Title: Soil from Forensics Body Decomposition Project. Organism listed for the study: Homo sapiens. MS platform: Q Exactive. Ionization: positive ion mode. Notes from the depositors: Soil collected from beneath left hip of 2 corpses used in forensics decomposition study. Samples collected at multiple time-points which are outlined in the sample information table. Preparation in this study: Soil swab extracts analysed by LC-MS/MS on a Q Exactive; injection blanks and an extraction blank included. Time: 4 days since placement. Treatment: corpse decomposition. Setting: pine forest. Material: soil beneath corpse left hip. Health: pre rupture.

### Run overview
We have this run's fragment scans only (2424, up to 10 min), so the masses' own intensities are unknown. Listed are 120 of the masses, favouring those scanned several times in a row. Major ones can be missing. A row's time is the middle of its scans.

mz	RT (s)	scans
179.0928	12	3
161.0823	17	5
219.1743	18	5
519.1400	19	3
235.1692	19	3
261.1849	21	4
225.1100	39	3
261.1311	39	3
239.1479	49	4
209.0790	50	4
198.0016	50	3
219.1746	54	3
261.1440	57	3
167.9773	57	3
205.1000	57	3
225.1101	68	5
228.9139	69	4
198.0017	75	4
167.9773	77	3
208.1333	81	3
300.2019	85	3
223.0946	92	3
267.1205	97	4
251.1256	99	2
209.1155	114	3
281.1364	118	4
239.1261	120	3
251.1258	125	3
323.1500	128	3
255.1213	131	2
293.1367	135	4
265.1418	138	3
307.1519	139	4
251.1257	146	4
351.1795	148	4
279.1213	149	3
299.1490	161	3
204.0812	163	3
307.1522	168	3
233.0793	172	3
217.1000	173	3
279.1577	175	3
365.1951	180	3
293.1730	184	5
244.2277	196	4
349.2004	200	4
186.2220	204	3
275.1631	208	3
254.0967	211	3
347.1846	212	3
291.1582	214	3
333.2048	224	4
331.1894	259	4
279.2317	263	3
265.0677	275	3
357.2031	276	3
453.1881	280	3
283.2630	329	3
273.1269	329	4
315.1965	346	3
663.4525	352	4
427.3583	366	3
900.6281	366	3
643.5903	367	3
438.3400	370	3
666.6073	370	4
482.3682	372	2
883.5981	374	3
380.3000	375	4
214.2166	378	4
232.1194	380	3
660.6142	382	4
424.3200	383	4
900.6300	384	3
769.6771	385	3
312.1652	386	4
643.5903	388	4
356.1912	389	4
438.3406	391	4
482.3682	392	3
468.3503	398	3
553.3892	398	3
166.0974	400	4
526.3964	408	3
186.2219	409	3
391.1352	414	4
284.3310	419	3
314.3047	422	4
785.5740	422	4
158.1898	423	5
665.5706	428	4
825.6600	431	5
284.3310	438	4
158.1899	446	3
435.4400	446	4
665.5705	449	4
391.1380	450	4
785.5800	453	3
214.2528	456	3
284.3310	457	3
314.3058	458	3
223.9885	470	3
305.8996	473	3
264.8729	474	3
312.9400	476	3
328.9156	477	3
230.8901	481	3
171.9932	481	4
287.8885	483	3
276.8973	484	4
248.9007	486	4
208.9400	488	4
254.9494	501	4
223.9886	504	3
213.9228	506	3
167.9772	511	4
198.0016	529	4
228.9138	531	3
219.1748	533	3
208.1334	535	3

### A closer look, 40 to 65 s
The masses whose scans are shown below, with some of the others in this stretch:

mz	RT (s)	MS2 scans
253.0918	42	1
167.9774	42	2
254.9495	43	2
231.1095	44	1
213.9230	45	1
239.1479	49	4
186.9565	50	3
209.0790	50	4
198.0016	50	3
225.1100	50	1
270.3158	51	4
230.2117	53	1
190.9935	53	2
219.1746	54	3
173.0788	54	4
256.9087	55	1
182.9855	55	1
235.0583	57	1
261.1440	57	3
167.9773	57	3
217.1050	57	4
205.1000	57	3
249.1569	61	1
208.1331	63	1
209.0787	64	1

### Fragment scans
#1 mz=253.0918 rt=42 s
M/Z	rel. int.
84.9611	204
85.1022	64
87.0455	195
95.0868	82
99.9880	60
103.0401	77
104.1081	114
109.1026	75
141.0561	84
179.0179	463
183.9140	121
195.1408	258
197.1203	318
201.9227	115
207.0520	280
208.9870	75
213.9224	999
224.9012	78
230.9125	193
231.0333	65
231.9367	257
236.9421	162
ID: Low-mass fragments fit 109.1026 C8H13+, 95.0868 C7H11+, 85.1022 C6H13+. No formula scored well. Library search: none.

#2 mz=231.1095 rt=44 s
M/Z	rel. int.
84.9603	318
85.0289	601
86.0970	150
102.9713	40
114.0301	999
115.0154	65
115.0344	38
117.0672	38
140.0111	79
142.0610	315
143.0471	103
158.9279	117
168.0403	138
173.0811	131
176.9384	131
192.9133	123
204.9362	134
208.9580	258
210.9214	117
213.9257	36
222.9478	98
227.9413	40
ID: Tentative composition C11H16N2NaO2+. This ion alone may not settle the call.

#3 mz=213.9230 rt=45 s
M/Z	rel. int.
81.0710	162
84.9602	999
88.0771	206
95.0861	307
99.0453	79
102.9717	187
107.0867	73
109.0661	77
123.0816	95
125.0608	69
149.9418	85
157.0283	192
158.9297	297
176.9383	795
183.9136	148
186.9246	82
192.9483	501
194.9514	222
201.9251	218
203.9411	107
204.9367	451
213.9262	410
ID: Likely inorganic or metal-containing ion. This scan alone may not settle the call. Estimated probability 0.78.

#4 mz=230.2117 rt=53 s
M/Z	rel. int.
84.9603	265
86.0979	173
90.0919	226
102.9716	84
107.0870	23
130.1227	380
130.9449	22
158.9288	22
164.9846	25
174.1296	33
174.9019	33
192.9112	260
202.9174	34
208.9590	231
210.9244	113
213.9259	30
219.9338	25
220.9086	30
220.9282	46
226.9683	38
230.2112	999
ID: Ion C13H28NO2+, likely [M+H]+ of C13H27NO2; structure open.

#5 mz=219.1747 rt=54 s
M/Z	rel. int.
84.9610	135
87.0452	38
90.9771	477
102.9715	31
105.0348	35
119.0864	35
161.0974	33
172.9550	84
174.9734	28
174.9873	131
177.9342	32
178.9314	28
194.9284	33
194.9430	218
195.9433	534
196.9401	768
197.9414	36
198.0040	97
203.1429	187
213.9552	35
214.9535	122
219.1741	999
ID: Tentative composition C15H23O+. This spectrum alone may not be enough to confirm it. Much of the strong signal is not assigned to this ion.

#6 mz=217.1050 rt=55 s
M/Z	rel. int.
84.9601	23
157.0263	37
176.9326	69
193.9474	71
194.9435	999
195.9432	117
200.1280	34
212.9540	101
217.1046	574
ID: Likely inorganic or metal-containing ion. Estimated probability 0.80.

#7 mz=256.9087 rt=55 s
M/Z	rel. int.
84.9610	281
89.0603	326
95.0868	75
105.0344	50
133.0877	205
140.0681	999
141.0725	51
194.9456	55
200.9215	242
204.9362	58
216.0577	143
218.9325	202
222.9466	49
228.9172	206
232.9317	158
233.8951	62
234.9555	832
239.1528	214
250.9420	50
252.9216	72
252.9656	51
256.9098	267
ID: Likely inorganic or metal-containing ion. Estimated probability 0.80.

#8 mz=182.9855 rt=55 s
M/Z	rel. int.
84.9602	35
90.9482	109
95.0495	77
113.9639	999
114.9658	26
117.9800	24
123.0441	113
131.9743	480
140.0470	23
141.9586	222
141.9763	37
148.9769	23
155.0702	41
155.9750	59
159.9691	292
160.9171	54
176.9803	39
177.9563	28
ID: Likely inorganic or metal-containing ion. Estimated probability 0.80.

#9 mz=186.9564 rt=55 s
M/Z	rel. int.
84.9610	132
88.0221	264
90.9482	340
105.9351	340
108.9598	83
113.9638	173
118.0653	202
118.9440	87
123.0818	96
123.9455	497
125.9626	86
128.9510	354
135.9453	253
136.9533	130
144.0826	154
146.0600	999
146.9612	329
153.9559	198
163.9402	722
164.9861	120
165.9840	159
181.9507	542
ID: Likely inorganic or metal-containing ion. Estimated probability 0.80.

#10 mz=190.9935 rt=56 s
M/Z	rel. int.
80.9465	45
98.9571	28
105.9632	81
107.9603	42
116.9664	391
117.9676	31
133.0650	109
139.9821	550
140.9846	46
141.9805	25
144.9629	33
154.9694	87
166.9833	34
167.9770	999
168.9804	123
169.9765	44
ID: Likely inorganic or metal-containing ion. Estimated probability 0.80.

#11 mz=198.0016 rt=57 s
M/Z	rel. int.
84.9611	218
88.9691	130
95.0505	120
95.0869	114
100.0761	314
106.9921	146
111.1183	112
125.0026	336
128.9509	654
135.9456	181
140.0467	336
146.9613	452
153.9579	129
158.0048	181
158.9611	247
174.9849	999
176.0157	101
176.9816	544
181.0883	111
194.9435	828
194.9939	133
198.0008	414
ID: Likely calcium adduct ion: CaC7H10O2S+. Estimated probability 0.71.

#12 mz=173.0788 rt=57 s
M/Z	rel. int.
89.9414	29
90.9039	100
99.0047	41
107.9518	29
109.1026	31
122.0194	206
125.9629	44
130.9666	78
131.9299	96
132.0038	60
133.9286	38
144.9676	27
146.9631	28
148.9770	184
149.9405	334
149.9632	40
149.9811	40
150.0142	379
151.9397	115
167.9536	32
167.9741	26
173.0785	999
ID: Tentative composition C6H14NaO4+. This spectrum alone may not be enough to confirm it. Much of the strong signal is not assigned to this ion.

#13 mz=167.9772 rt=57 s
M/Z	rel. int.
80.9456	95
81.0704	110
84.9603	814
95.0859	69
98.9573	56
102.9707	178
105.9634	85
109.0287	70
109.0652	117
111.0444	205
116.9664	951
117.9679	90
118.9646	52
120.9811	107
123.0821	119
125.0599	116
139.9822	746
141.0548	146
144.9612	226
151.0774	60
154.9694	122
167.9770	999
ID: Likely inorganic or metal-containing ion. Estimated probability 0.80.

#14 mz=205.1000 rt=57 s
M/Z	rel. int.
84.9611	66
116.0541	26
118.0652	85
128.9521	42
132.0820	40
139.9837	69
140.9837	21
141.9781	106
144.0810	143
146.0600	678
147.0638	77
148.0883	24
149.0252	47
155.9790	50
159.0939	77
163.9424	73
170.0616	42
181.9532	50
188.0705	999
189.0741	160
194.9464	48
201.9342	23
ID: No formula scored well. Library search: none.

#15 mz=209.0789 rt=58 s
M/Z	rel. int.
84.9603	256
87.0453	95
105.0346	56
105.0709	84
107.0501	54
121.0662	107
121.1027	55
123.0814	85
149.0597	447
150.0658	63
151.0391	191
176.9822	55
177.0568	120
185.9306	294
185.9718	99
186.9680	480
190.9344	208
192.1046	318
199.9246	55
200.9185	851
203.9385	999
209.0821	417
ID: Tentative composition C9H14NaO4+. This spectrum alone may not be enough to confirm it. Much of the strong signal is not assigned to this ion.

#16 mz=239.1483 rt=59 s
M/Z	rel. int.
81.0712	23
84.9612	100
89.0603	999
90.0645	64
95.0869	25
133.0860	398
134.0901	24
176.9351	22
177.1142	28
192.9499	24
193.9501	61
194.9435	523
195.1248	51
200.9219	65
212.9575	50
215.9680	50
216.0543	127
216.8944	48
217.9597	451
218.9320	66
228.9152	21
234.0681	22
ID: Tentatively pentaethylene glycol, OCCOCCOCCOCCOCCO (C10H22O6, [M+H]+). Estimated probability 0.55. Class: Organooxygen compounds.
Possible structures for C10H22O6 [M+H]+ (probability): 0.55 pentaethylene glycol, OCCOCCOCCOCCOCCO | 0.45 not listed
Assigned peaks: m/z 89.0603 C4H9O2+ | m/z 133.0860 C6H13O3+

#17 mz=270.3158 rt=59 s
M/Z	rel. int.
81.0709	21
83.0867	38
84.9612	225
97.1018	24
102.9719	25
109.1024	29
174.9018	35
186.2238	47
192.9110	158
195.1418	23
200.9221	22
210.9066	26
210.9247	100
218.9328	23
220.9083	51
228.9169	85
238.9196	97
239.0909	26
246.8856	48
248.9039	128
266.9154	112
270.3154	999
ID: Tentative composition C18H40N+. This spectrum alone may not be enough to confirm it.

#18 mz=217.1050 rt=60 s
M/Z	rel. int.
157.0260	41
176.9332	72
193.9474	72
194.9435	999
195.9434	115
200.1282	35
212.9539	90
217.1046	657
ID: Likely inorganic or metal-containing ion. Estimated probability 0.80.

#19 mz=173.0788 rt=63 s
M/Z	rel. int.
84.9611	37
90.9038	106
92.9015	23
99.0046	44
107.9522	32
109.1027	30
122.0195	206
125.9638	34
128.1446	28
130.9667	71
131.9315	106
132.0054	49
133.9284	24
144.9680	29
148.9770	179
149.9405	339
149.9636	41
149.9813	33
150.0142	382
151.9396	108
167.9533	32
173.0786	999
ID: Tentative composition C6H14NaO4+. This spectrum alone may not be enough to confirm it. Much of the strong signal is not assigned to this ion.

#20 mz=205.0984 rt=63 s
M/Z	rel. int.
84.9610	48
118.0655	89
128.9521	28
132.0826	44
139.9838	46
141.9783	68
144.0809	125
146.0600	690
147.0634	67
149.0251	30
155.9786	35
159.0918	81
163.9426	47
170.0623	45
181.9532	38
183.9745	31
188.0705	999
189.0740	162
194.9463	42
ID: [M+H]+ of C11H12N2O2, probably Tryptophan, NC(Cc1c[nH]c2ccccc12)C(=O)O. This scan alone may not settle the call. Estimated probability 0.79.
Possible structures for C11H12N2O2 [M+H]+ (probability): 0.79 Tryptophan, NC(Cc1c[nH]c2ccccc12)C(=O)O | 0.21 not listed
Assigned peaks: m/z 118.0655 C8H8N+ from *c1c[nH]c2ccccc12 | m/z 144.0809 C10H10N+ loss of CH3NO2 | m/z 146.0600 C9H8NO+ loss of C2H5NO | m/z 159.0918 C10H11N2+ tryptophan immonium | m/z 188.0705 C11H10NO2+ loss of NH3

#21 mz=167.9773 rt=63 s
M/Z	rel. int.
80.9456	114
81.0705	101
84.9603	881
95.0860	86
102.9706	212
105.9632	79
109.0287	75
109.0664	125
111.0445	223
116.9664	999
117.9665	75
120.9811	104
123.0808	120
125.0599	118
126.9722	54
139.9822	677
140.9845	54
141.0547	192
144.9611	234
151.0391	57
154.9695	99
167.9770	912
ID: Likely inorganic or metal-containing ion. Estimated probability 0.80.

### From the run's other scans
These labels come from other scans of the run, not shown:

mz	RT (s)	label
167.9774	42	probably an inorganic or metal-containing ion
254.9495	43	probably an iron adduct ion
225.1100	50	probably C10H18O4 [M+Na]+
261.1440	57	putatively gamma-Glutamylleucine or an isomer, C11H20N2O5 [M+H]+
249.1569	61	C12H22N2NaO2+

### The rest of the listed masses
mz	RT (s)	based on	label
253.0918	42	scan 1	no label
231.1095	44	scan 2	tentatively C11H16N2NaO2+
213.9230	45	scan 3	probably an inorganic or metal-containing ion
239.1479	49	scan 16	tentatively pentaethylene glycol, C10H22O6 [M+H]+, usually a lab contaminant
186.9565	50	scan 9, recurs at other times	probably an inorganic or metal-containing ion (perhaps background, or a peak's tail)
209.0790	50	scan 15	tentatively C9H14NaO4+ (the spectrum may be mixed)
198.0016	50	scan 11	probably a calcium adduct ion
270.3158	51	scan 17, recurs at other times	tentatively C18H40N+ (perhaps background, or a peak's tail)
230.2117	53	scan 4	probably C13H27NO2 [M+H]+
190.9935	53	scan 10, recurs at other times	probably an inorganic or metal-containing ion (perhaps background, or a peak's tail)
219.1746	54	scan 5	tentatively C15H23O+ (the spectrum may be mixed)
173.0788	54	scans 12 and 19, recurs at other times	tentatively C6H14NaO4+ (the spectrum may be mixed) (perhaps background, or a peak's tail)
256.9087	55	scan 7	probably an inorganic or metal-containing ion
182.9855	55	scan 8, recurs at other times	probably an inorganic or metal-containing ion (perhaps background, or a peak's tail)
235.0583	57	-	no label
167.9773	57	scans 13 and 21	probably an inorganic or metal-containing ion
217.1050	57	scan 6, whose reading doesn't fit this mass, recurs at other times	no label (perhaps background, or a peak's tail)
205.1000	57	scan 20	likely Tryptophan, C11H12N2O2 [M+H]+
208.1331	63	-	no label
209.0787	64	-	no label